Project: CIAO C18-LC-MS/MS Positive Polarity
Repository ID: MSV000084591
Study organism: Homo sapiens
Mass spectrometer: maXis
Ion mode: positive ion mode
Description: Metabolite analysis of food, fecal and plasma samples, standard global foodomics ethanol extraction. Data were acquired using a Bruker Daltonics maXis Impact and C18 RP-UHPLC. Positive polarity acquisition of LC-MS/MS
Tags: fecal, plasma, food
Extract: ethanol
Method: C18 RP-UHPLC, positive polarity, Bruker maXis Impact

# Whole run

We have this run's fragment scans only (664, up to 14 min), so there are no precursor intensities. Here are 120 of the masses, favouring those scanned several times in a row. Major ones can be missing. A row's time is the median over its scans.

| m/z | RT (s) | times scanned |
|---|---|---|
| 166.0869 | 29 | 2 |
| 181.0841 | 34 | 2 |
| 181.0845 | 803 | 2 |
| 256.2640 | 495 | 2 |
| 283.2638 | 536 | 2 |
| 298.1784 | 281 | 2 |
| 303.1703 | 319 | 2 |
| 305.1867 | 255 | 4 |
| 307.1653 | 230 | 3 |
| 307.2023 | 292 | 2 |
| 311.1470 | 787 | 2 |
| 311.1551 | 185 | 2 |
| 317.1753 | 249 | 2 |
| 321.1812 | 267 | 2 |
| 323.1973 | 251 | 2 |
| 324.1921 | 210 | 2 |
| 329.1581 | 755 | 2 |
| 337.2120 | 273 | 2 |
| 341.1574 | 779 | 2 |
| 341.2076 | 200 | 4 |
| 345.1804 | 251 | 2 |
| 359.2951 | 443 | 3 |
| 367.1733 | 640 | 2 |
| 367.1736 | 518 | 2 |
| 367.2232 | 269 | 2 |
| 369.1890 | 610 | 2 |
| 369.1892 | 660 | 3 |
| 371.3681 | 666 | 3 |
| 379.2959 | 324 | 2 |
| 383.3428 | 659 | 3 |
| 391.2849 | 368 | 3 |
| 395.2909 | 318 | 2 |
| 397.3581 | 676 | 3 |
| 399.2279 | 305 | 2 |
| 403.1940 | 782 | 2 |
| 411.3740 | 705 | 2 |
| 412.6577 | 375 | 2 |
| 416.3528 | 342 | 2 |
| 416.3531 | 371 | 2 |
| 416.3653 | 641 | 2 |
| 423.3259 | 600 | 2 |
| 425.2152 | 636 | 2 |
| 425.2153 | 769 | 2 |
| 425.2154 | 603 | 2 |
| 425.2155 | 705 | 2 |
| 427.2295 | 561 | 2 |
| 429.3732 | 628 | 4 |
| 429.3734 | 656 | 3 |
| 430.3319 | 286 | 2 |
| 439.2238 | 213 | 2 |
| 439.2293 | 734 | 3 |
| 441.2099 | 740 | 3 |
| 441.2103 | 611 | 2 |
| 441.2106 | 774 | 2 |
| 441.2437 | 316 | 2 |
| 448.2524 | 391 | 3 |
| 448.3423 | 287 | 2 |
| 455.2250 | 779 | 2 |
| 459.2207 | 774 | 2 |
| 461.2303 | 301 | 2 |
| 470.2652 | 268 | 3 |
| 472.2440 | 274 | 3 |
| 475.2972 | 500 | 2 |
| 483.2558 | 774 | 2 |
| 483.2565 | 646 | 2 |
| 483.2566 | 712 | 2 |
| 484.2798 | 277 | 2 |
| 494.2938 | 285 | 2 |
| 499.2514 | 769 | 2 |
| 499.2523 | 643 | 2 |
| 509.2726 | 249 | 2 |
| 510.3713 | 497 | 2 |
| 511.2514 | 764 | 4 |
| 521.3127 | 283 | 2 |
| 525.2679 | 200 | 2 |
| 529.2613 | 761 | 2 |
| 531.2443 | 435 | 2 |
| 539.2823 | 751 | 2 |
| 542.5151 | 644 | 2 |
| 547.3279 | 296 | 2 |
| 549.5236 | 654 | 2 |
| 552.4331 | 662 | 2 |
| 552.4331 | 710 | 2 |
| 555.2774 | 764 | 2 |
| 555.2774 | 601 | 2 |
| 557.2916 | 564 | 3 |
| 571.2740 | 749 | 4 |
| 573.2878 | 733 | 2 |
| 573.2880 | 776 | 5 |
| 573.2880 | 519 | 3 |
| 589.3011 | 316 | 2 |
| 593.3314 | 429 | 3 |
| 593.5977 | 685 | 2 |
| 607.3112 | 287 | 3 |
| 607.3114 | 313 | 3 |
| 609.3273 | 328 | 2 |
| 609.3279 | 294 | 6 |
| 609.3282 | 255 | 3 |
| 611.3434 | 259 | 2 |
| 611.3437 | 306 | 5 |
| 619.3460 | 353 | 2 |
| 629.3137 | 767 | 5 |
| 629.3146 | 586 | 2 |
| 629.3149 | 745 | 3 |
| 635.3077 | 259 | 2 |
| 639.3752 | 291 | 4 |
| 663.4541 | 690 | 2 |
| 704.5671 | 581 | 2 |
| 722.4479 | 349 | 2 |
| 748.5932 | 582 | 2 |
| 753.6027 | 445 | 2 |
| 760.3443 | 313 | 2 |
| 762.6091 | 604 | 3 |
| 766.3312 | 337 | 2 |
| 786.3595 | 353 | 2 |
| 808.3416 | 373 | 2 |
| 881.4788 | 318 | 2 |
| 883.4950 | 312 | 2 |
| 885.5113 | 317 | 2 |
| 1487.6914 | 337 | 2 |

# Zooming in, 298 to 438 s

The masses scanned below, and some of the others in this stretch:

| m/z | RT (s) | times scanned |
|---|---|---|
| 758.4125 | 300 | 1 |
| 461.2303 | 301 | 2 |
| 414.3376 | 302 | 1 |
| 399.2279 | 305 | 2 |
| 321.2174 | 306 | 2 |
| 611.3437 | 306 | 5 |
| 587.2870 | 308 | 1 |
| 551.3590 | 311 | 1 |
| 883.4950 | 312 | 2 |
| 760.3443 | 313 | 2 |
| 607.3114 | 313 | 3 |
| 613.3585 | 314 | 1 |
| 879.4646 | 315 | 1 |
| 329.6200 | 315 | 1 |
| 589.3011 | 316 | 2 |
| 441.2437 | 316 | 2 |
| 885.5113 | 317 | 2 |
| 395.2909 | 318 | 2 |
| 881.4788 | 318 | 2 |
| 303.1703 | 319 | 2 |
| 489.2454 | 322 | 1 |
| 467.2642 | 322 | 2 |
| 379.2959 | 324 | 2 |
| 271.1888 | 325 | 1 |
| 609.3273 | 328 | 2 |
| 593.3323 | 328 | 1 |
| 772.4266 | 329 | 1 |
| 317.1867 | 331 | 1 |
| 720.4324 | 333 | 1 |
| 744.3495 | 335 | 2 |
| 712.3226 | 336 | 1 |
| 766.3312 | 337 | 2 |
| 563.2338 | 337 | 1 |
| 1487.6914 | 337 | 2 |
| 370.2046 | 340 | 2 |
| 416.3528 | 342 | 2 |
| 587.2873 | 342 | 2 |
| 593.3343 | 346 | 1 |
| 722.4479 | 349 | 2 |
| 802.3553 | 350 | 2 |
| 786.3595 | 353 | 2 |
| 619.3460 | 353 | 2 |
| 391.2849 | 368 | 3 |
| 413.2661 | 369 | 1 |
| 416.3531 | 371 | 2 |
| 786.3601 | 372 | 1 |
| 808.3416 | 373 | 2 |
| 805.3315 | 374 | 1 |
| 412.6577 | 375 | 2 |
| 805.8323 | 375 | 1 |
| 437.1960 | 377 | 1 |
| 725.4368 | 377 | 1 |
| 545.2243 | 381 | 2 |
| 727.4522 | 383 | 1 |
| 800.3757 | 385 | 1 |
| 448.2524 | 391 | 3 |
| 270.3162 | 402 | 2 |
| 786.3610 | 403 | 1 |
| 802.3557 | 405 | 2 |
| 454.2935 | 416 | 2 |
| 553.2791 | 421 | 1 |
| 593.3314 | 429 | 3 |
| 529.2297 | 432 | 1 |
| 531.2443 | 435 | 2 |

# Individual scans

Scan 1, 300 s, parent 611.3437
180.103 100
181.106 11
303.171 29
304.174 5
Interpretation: Best ion formula, uncertain: C33H47N4O7+.
Assigned peaks: 303.171 C17H23N2O3+ | 180.103 C10H14NO2+

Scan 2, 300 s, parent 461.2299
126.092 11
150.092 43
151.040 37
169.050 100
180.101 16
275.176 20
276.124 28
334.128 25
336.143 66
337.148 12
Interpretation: Low-mass fragments fit 150.092 C9H12NO+, 126.092 C7H12NO+.

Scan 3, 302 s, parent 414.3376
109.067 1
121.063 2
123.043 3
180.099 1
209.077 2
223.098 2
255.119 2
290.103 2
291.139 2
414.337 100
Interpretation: Best ion formula, uncertain: C27H44NO2+.

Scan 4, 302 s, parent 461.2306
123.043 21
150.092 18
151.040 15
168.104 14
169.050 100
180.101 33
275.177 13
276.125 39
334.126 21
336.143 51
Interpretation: Low-mass fragments fit 150.092 C9H12NO+.

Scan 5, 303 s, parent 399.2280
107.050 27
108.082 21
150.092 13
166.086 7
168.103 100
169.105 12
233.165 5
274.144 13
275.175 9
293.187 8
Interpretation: C23H31N2O4+; most likely C23H30N2O4 as [M+H]+. No structure assigned.
Assigned peaks: 293.187 C16H25N2O3+ | 275.175 C16H23N2O2+ | 274.144 C16H20NO3+ | 233.165 C14H21N2O+ | 168.103 C9H14NO2+ | 166.086 C9H12NO2+ | 150.092 C9H12NO+ | 108.082 C7H10N+ | 107.050 C7H7O+

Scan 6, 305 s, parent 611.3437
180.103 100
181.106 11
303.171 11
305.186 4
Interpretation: Best ion formula, uncertain: C33H47N4O7+.
Assigned peaks: 305.186 C17H25N2O3+ | 303.171 C17H23N2O3+ | 180.103 C10H14NO2+

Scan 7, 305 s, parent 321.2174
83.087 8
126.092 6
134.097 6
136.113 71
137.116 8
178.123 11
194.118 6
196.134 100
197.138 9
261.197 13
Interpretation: Best ion formula, uncertain: C18H29N2O3+.
Assigned peaks: 261.197 C16H25N2O+ (C2H4O2 lost) | 196.134 C11H18NO2+ | 194.118 C11H16NO2+ | 178.123 C11H16NO+ | 136.113 C9H14N+ | 134.097 C9H12N+ | 126.092 C7H12NO+

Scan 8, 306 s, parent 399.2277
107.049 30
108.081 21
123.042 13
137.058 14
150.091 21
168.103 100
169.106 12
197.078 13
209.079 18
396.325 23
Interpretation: C23H31N2O4+; most likely C23H30N2O4 as [M+H]+. No structure assigned. A better scan would help confirm this.
Assigned peaks: 168.103 C9H14NO2+ | 150.091 C9H12NO+ | 108.081 C7H10N+ | 107.049 C7H7O+

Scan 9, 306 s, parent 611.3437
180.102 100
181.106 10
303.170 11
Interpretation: Best ion formula, uncertain: C33H47N4O7+.
Assigned peaks: 303.170 C17H23N2O3+ | 180.102 C10H14NO2+

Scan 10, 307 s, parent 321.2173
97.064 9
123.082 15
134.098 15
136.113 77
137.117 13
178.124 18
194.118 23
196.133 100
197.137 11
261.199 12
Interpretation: Best ion formula, uncertain: C18H29N2O3+.
Assigned peaks: 196.133 C11H18NO2+ | 194.118 C11H16NO2+ | 136.113 C9H14N+ | 97.064 C6H9O+

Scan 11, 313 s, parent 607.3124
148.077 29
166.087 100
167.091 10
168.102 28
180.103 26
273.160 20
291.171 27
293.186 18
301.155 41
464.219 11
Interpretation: Best ion formula, uncertain: C33H43N4O7+.
Assigned peaks: 301.155 C17H21N2O3+ | 293.186 C16H25N2O3+ | 291.171 C16H23N2O3+ | 273.160 C16H21N2O2+ | 180.103 C10H14NO2+ | 168.102 C9H14NO2+ | 166.087 C9H12NO2+ | 148.077 C9H10NO+

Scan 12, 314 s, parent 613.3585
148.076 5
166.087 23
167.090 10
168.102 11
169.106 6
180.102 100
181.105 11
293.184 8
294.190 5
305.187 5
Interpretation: C33H49N4O7+; most likely C33H48N4O7 as [M+H]+. No structure assigned.
Assigned peaks: 305.187 C17H25N2O3+ | 294.190 C13H28NO6+ | 293.184 C16H25N2O3+ | 180.102 C10H14NO2+ | 168.102 C9H14NO2+ | 166.087 C9H12NO2+ | 148.076 C9H10NO+

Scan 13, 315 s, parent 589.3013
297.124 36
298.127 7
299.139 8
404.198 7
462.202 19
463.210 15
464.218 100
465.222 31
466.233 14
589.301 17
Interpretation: C33H41N4O6+; most likely C33H40N4O6 as [M+H]+. No structure assigned.
Chance of each structure for C33H40N4O6 [M+H]+: 0.47 CCC1=C(C)C(C=c2[nH]c(=Cc3[nH]c(CC4NC(=O)C(C)=C4CC)c(C)c3CCC(=O)O)c(CCC(=O)O)c2C)=NC1=O | 0.53 other
Assigned peaks: 589.301 C33H41N4O6+ precursor | 466.233 C26H32N3O5+ | 464.218 C26H30N3O5+ | 463.210 C28H31O6+ | 462.202 C26H28N3O5+ | 404.198 C24H26N3O3+ | 299.139 C17H19N2O3+ | 297.124 C17H17N2O3+

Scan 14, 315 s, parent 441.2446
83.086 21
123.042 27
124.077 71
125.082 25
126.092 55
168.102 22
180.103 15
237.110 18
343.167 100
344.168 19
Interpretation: Low-mass fragments fit 126.092 C7H12NO+, 83.086 C6H11+.

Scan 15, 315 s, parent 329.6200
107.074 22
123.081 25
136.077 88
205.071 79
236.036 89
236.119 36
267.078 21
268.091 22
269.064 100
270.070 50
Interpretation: Not annotated.

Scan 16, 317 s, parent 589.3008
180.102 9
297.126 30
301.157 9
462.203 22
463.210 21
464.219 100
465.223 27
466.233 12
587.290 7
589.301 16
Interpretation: C33H41N4O6+; most likely C33H40N4O6 as [M+H]+. No structure assigned. Likely class: Tetrapyrroles and derivatives.
Chance of each structure for C33H40N4O6 [M+H]+: 0.47 CCC1=C(C)C(C=c2[nH]c(=Cc3[nH]c(CC4NC(=O)C(C)=C4CC)c(C)c3CCC(=O)O)c(CCC(=O)O)c2C)=NC1=O | 0.53 other
Assigned peaks: 589.301 C33H41N4O6+ precursor | 466.233 C26H32N3O5+ | 463.210 C28H31O6+ | 180.102 C10H14NO2+

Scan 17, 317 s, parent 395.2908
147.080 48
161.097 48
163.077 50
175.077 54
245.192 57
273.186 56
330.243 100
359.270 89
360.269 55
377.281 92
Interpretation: Best ion formula, uncertain: C22H39N2O4+. A better scan would help confirm this.
Assigned peaks: 377.281 C22H37N2O3+ (H2O lost) | 359.270 C22H35N2O2+ (2 H2O lost) | 330.243 C21H32NO2+ | 161.097 C11H13O+ | 147.080 C10H11O+

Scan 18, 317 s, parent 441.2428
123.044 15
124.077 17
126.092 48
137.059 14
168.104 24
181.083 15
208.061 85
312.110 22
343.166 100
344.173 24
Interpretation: Low-mass fragments fit 126.092 C7H12NO+.

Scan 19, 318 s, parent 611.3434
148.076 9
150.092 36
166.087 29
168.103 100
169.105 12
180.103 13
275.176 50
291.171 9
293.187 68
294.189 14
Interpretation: Best ion formula, uncertain: C33H47N4O7+. Likely class: Tetrapyrroles and derivatives.
Assigned peaks: 293.187 C16H25N2O3+ | 291.171 C16H23N2O3+ | 275.176 C16H23N2O2+ | 180.103 C10H14NO2+ | 168.103 C9H14NO2+ | 166.087 C9H12NO2+ | 150.092 C9H12NO+ | 148.076 C9H10NO+

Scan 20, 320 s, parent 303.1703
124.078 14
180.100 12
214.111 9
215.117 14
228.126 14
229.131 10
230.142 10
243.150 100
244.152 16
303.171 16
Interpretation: [M+H]+ of C17H22N2O3; a weak lead is CCC1=C(C)C(=O)NC1=Cc1[nH]c(C)c(CCC(=O)O)c1C or something close to it.
Chance of each structure for C17H22N2O3 [M+H]+: 0.20 CCC1=C(C)C(=O)NC1=Cc1[nH]c(C)c(CCC(=O)O)c1C | 0.04 CCC1=C(CC)C(=Cc2[nH]cc(CCC(=O)O)c2C)NC1=O | 0.03 CCC1=C(C)C(=O)NC1=Cc1cc(C)c(CCCC(=O)O)[nH]1 | 0.73 other
Assigned peaks: 303.171 C17H23N2O3+ precursor | 243.150 C15H19N2O+ (C2H4O2 lost) | 230.142 C14H18N2O+• | 228.126 C14H16N2O+• | 215.117 C13H15N2O+ (C4H8O2 lost)

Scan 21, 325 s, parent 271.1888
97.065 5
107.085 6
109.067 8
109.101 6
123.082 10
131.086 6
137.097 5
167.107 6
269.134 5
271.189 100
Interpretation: Best ion formula, uncertain: C15H27O4+.

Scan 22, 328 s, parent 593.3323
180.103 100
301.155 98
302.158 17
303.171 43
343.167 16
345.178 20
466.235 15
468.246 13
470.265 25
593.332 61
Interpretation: [M+H]+ of C33H44N4O6; best candidate, uncertain: Urobilinogen, CCC1=C(C)C(Cc2[nH]c(Cc3[nH]c(CC4NC(=O)C(C)=C4CC)c(C)c3CCC(=O)O)c(CCC(=O)O)c2C)NC1=O.
Chance of each structure for C33H44N4O6 [M+H]+: 0.53 Urobilinogen, CCC1=C(C)C(Cc2[nH]c(Cc3[nH]c(CC4NC(=O)C(C)=C4CC)c(C)c3CCC(=O)O)c(CCC(=O)O)c2C)NC1=O | 0.47 other
Assigned peaks: 593.332 C33H45N4O6+ precursor | 470.265 C26H36N3O5+ | 468.246 C26H34N3O5+ | 303.171 C17H23N2O3+ | 301.155 C17H21N2O3+ | 180.103 C10H14NO2+

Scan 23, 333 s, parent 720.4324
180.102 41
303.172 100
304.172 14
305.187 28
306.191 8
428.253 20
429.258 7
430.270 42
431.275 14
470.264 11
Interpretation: Best ion formula, uncertain: C40H58N5O7+.
Assigned peaks: 470.264 C26H36N3O5+ | 430.270 C24H36N3O4+ | 305.187 C17H25N2O3+ | 303.172 C17H23N2O3+ | 180.102 C10H14NO2+

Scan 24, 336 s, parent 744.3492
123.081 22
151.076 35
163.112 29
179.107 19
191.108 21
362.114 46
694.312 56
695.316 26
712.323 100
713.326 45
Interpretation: Likely COC1C=COC2(C)Oc3c(C)c(O)c4c(O)c(c5c(nc6cc(C)ccn65)c4c3C2=O)NC(=O)C(C)=CC=CC(C)C(O)C(C)C(O)C(C)C(O)C1C (C41H49N3O10, [M+H]+).
Chance of each structure for C41H49N3O10 [M+H]+: 0.71 COC1C=COC2(C)Oc3c(C)c(O)c4c(O)c(c5c(nc6cc(C)ccn65)c4c3C2=O)NC(=O)C(C)=CC=CC(C)C(O)C(C)C(O)C(C)C(O)C1C | 0.29 other
Assigned peaks: 712.323 C40H46N3O9+ (CH4O lost) | 694.312 C40H44N3O8+ | 362.114 C20H16N3O4+ | 191.108 C12H15O2+ | 179.107 C11H15O2+ | 163.112 C11H15O+ | 151.076 C9H11O2+

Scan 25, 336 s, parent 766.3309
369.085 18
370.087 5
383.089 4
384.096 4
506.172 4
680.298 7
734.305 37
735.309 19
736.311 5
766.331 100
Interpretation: Appears at about the same time as scan 24, and the two masses fit one molecule, C41H49N3O10, as [M+H]+ there and [M+Na]+ here. [M+Na]+ of C41H49N3O10; best candidate, uncertain: COC1C=COC2(C)Oc3c(C)c(O)c4c(O)c(c5c(nc6cc(C)ccn65)c4c3C2=O)NC(=O)C(C)=CC=CC(C)C(O)C(C)C(O)C(C)C(O)C1C.
Chance of each structure for C41H49N3O10 [M+Na]+: 0.69 COC1C=COC2(C)Oc3c(C)c(O)c4c(O)c(c5c(nc6cc(C)ccn65)c4c3C2=O)NC(=O)C(C)=CC=CC(C)C(O)C(C)C(O)C(C)C(O)C1C | 0.31 other
Assigned peaks: 766.331 C41H49N3NaO10+ precursor | 735.309 C40H46N3NaO9+• | 734.305 C40H45N3NaO9+ (CH4O lost)

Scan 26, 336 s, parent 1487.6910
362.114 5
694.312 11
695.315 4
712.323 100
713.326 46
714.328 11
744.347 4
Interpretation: Elutes with scan 24, and together they fit one molecule, C41H49N3O10, as [M+H]+ there and [2M+H]+ here. The ion is then C82H99N6O20+.

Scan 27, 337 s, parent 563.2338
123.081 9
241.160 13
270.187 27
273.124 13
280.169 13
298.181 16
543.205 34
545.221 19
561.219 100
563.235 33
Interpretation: Precursor loses H2O to 545.221.

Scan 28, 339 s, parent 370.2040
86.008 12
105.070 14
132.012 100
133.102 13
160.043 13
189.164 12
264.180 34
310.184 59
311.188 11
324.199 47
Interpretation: C19H32NO4S+; most likely C19H31NO4S as [M+H]+. No structure assigned.
Assigned peaks: 324.199 C18H30NO2S+ (CH2O2 lost) | 310.184 C17H28NO2S+ (C2H4O2 lost) | 189.164 C14H21+ | 160.043 C6H10NO2S+ | 133.102 C10H13+ | 132.012 C4H6NO2S+ | 105.070 C8H9+

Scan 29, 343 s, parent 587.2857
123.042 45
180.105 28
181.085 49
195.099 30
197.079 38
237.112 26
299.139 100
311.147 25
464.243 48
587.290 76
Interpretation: Best ion formula, uncertain: C33H39N4O6+. A better scan would help confirm this.
Chance of each structure for C33H38N4O6 [M+H]+: 0.11 CC=C1C(=Cc2[nH]c(C=c3[nH]c(=CC4=NC(=O)C(CC)=C4C)c(C)c3CCC(=O)O)c(CCC(=O)O)c2C)N=C(O)C1C | 0.04 C=Cc1c(CC2=NC(=O)C(CCC(=O)O)=C2C)[nH]c(Cc2[nH]c(CC3=NC(=O)C(CCC(=O)O)=C3C)c(C)c2CC)c1C | 0.85 other
Assigned peaks: 587.290 C33H39N4O6+ precursor | 464.243 C28H34NO5+ | 299.139 C17H19N2O3+ | 195.099 C9H13N3O2+• | 181.085 C10H13O3+

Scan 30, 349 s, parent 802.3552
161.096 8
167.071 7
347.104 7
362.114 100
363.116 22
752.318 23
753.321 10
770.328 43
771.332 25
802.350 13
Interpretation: C43H52N3O12+; most likely C43H51N3O12 as [M+H]+. No structure assigned. Likely class: Macrolactams.
Chance of each structure for C43H51N3O12 [M+H]+: 0.07 COC1C=COC2(C)Oc3c(C)c(O)c4c(O)c(c5c(nc6cc(C)ccn65)c4c3C2=O)NC(=O)C(CO)=CC=CC(C)C(O)C(C)C(O)C(C)C(OC(C)=O)C1C | 0.06 COC1C=COC2(C)Oc3c(C)c(O)c4c(O)c(c5c(nc6cc(C)ccn65)c4c3C2=O)NC(=O)C(C)=CC=CC(CO)C(O)C(C)C(O)C(C)C(OC(C)=O)C1C | 0.03 COC1C=COC2(C)Oc3c(C)c(O)c4c(O)c(c5c(nc6cc(C)ccn65)c4c3C2=O)NC(=O)C(C)=CC=CC(C)(O)C(O)C(C)C(O)C(C)C(OC(C)=O)C1C (in silico) | 0.84 other
Assigned peaks: 802.350 C43H52N3O12+ precursor | 771.332 C42H49N3O11+• | 770.328 C42H48N3O11+ (CH4O lost) | 752.318 C42H46N3O10+ | 362.114 C20H16N3O4+ | 347.104 C20H15N2O4+ | 167.071 C9H11O3+ | 161.096 C11H13O+

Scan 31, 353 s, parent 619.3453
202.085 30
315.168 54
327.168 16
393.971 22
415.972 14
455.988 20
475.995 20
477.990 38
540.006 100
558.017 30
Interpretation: Composition C33H48N4NaO6+; not identified further. This ion alone may not settle the call. Much of the strong signal is not assigned to this ion.

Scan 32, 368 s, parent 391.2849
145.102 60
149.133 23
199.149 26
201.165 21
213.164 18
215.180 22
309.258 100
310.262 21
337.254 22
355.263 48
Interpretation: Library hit: 12-Ketolithocholic acid; C24H38O4; [M+H]+; CC12C(=O)CC3C(CCC4CC(O)CCC43C)C1CCC2C(C)CCC(=O)O. Regioisomers cannot be ruled out by MS2.
Assigned peaks: 355.263 C24H35O2+ (2 H2O lost) | 337.254 C24H33O+ (3 H2O lost) | 309.258 C23H33+ | 215.180 C16H23+ | 213.164 C16H21+ | 201.165 C15H21+ | 199.149 C15H19+ | 149.133 C11H17+ | 145.102 C11H13+

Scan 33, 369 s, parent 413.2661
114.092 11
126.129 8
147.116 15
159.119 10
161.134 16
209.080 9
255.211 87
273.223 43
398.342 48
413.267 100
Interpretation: Comes out with scan 32, and together they fit one molecule, C24H38O4, as [M+H]+ there and [M+Na]+ here. The ion is then C24H38NaO4+.
Chance of each structure for C24H38O4 [M+Na]+: 0.07 litophynin C, C=C1C(O)CC(C(C)C)C2C1C1CC(C)=CCCC(C)(OC(=O)CCC)C2O1 | 0.05 litophynin F, C=C1CC2OC(C3C(C(C)C)CCC(=C)C23)C(C)(OC(=O)CCC)CCC1O | 0.88 other
Assigned peaks: 413.267 C24H38NaO4+ precursor | 273.223 C19H29O+ | 255.211 C19H27+ | 161.134 C12H17+ | 147.116 C11H15+

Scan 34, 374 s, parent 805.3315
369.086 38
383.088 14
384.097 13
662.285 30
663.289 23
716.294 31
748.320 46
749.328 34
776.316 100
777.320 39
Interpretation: Best ion formula, uncertain: C44H50N2NaO11+. This ion alone may not settle the call.
Assigned peaks: 749.328 C43H50NaO10+ (CN2O lost) | 748.320 C43H49NaO10+•

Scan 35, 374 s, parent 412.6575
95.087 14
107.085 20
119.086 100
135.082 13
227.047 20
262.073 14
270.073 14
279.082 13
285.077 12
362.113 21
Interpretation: Low-mass fragments fit 119.086 C9H11+, 107.085 C8H11+.

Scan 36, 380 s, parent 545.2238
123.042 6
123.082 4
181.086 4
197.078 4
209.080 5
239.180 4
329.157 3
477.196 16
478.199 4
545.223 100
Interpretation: No annotation.

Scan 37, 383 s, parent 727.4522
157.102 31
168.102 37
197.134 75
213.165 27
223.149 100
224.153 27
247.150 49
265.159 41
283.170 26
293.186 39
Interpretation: Low-mass fragments fit 157.102 C12H13+.

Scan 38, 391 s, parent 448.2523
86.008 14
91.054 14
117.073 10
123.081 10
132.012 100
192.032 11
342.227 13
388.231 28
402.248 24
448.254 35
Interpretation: Best ion formula, uncertain: C25H38NO4S+. A better scan would help confirm this.
Assigned peaks: 448.254 C25H38NO4S+ precursor | 402.248 C24H36NO2S+ (CH2O2 lost) | 388.231 C23H34NO2S+ (C2H4O2 lost) | 342.227 C22H32NS+ | 192.032 C6H10NO4S+ | 132.012 C4H6NO2S+ | 117.073 C6H13S+ | 91.054 C7H7+

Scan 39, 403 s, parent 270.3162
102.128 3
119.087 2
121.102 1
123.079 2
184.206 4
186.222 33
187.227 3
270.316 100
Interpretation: Composition C18H40N+; not identified further. A better scan would help confirm this.
Assigned peaks: 270.316 C18H40N+ precursor | 186.222 C12H28N+ (C6H12 lost) | 184.206 C12H26N+ (C6H14 lost) | 102.128 C6H16N+

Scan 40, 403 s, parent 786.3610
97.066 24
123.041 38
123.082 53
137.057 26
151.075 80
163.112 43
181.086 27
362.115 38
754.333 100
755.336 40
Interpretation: [M+H]+ of C43H51N3O11: Rifaximin, COC1C=COC2(C)Oc3c(C)c(O)c4c(O)c(c5c(nc6cc(C)ccn65)c4c3C2=O)NC(=O)C(C)=CC=CC(C)C(O)C(C)C(O)C(C)C(OC(C)=O)C1C, or an isomer much like it.
Chance of each structure for C43H51N3O11 [M+H]+: 0.42 Rifaximin, COC1C=COC2(C)Oc3c(C)c(O)c4c(O)c(c5c(nc6cc(C)ccn65)c4c3C2=O)NC(=O)C(C)=CC=CC(C)C(O)C(C)C(O)C(C)C(OC(C)=O)C1C | 0.10 COC1C=COC2(C)Oc3c(C)c(O)c4c(c3C2=O)C(N)=C(Nc2ccccc2)C(=NC(=O)C(C)=CC=CC(C)C(O)C(C)C(O)C(C)C(OC(C)=O)C1C)C4=O | 0.04 COC1C=COC2(C)Oc3c(C)c(O)c4c(O)c(c5c(nc6c(C)cccn65)c4c3C2=O)NC(=O)C(C)=CC=CC(C)C(O)C(C)C(O)C(C)C(OC(C)=O)C1C | 0.03 CCc1ccn2c(c1)nc1c3c4c5cc(O)c3c(O)c(c12)NC(=O)C(C)=CC=CC(C)C(O)C(C)C(O)C(C)C(OC(C)=O)C(C)C(OC)C=COC(C)(O5)C4=O | 0.03 COC1C=COC2(C)Oc3c(C)c(O)c4c(O)c(c5c(nc6cc(C)ccn65)c4c3C2=O)NC(=O)C(C)=CC=CC(C)C(O)C(C)C(O)C2CC2(OC(C)O)C1C | 0.38 other
Assigned peaks: 754.333 C42H48N3O10+ (CH4O lost) | 362.115 C20H16N3O4+ | 181.086 C10H13O3+ | 163.112 C11H15O+ | 151.075 C9H11O2+

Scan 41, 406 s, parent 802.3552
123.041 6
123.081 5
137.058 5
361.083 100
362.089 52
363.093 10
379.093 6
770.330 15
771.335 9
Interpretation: C43H52N3O12+; most likely C43H51N3O12 as [M+H]+. No structure assigned.
Chance of each structure for C43H51N3O12 [M+H]+: 0.11 COC1C=COC2(C)Oc3c(C)c(O)c4c(O)c(c5c(nc6cc(C)ccn65)c4c3C2=O)NC(=O)C(C)=CC=CC(C)C(O)C(C)C(O)C(C)(O)C(OC(C)=O)C1C | 0.09 COC1C=COC2(C)Oc3c(C)c(O)c4c(O)c(c5c(nc6cc(C)ccn65)c4c3C2=O)NC(=O)C(C)=CC=CC(C)C(O)C(C)(O)C(O)C(C)C(OC(C)=O)C1C | 0.07 COC1C=COC2(C)Oc3c(C)c(O)c4c(O)c(c(C=Nc5ccncc5)c(O)c4c3C2=O)NC(=O)C(C)=CC=CC(C)C(O)C(C)C(O)C(C)C(OC(C)=O)C1C | 0.06 COC1C=COC2(C)Oc3c(C)c(O)c4c(O)c(c5c(nc6cc(CO)ccn65)c4c3C2=O)NC(=O)C(C)=CC=CC(C)C(O)C(C)C(O)C(C)C(OC(C)=O)C1C | 0.04 COC1C=COC2(C)Oc3c(C)c(O)c4c(O)c(c(C=Nc5ccccn5)c(O)c4c3C2=O)NC(=O)C(C)=CC=CC(C)C(O)C(C)C(O)C(C)C(OC(C)=O)C1C | 0.63 other
Assigned peaks: 770.330 C42H48N3O11+ (CH4O lost) | 379.093 C20H15N2O6+ | 361.083 C20H13N2O5+

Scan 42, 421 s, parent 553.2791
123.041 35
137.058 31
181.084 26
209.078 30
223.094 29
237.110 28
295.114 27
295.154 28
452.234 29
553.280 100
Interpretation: Unknown.

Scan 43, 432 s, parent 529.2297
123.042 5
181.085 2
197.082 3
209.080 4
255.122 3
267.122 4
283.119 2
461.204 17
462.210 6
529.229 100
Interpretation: No confident match or formula.

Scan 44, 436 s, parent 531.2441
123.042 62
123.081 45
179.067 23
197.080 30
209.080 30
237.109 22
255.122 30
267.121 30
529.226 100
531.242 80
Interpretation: No confident match or formula.

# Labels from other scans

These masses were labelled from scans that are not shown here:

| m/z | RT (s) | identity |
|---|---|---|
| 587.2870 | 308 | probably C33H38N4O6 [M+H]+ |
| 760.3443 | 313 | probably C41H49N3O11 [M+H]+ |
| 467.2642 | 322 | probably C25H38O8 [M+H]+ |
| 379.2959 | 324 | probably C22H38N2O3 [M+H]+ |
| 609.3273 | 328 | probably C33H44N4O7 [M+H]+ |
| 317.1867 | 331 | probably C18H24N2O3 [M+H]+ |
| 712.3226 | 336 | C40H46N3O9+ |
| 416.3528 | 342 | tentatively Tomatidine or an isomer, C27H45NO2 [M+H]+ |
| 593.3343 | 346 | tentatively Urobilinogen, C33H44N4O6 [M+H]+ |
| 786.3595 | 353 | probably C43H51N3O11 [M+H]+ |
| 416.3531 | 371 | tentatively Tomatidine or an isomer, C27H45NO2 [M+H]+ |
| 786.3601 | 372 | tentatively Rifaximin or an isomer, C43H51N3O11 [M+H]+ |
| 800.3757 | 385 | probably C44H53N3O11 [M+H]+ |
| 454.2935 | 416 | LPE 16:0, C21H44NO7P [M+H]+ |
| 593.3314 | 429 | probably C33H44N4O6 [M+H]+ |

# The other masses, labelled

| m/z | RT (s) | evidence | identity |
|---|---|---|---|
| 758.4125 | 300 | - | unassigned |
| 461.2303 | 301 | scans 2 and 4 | unassigned |
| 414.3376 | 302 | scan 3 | tentatively C27H44NO2+ |
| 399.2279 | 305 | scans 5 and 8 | probably C23H30N2O4 [M+H]+ |
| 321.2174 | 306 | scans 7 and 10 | tentatively C18H29N2O3+ |
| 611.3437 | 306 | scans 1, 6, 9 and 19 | tentatively C33H47N4O7+ |
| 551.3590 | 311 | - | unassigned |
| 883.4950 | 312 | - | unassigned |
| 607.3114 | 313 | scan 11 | tentatively C33H43N4O7+ |
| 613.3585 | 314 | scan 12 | probably C33H48N4O7 [M+H]+ |
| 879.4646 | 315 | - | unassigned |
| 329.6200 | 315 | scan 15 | unassigned |
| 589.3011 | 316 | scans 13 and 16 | probably C33H40N4O6 [M+H]+ |
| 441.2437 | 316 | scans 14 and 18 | unassigned |
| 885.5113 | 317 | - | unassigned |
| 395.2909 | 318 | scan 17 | tentatively C22H39N2O4+ |
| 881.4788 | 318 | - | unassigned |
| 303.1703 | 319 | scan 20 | tentatively CCC1=C(C)C(=O)NC1=Cc1[nH]c(C)c(CCC(=O)O)c1C or an isomer, C17H22N2O3 [M+H]+ |
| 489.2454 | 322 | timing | probably [M+Na]+ of the molecule that gives 467.2642 (C25H38O8) |
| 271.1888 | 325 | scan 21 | tentatively C15H27O4+ |
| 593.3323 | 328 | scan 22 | tentatively Urobilinogen, C33H44N4O6 [M+H]+ |
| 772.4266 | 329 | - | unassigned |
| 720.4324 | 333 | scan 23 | tentatively C40H58N5O7+ |
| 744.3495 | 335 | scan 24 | likely COC1C=COC2(C)Oc3c(C)c(O)c4c(O)c(c5c(nc6cc(C)ccn65)c4c3C2=O)NC(=O)C(C)=CC=CC(C)C(O)C(C)C(O)C(C)C(O)C1C, C41H49N3O10 [M+H]+ |
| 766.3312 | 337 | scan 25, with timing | probably [M+Na]+ of the molecule that gives 744.3495 (C41H49N3O10) |
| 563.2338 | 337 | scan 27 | unassigned |
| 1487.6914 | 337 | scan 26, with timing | probably [2M+H]+ of the molecule that gives 744.3495 (C41H49N3O10) |
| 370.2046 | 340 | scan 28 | probably C19H31NO4S [M+H]+ |
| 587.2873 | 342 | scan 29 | tentatively C33H39N4O6+ |
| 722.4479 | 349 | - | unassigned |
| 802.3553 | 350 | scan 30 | probably C43H51N3O12 [M+H]+ |
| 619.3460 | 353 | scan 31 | probably C33H48N4NaO6+ (the spectrum may be mixed) |
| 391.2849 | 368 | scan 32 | putatively 12-Ketolithocholic acid, C24H38O4 [M+H]+ |
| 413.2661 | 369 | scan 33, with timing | probably [M+Na]+ of the molecule that gives 391.2849 (putatively 12-Ketolithocholic acid) |
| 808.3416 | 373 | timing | probably [M+Na]+ of the molecule that gives 786.3601 (tentatively Rifaximin or an isomer) |
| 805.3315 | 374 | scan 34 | tentatively C44H50N2NaO11+ |
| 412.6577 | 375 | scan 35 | unassigned |
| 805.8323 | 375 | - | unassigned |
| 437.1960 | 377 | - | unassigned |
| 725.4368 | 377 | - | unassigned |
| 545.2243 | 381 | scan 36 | unassigned |
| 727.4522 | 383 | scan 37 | unassigned |
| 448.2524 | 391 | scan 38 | tentatively C25H38NO4S+ |
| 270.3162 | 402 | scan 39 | probably C18H40N+ |
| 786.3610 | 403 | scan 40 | Rifaximin or an isomer, C43H51N3O11 [M+H]+ |
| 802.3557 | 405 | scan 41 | probably C43H51N3O12 [M+H]+ |
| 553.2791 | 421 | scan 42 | unassigned |
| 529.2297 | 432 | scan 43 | unassigned |
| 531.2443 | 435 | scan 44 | unassigned |

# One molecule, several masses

- At 322 s, 2 masses probably come from one molecule, C25H38O8: 467.2642 [M+H]+ and 489.2454 [M+Na]+.
- At 335 s, 3 masses probably come from one molecule, likely COC1C=COC2(C)Oc3c(C)c(O)c4c(O)c(c5c(nc6cc(C)ccn65)c4c3C2=O)NC(=O)C(C)=CC=CC(C)C(O)C(C)C(O)C(C)C(O)C1C (C41H49N3O10): 744.3495 [M+H]+, 766.3312 [M+Na]+ and 1487.6914 [2M+H]+.
- At 368 s, 2 masses probably come from one molecule, putatively 12-Ketolithocholic acid (C24H38O4): 391.2849 [M+H]+ and 413.2661 [M+Na]+.
- At 372 s, 2 masses probably come from one molecule, tentatively Rifaximin or an isomer (C43H51N3O11): 786.3601 [M+H]+ and 808.3416 [M+Na]+.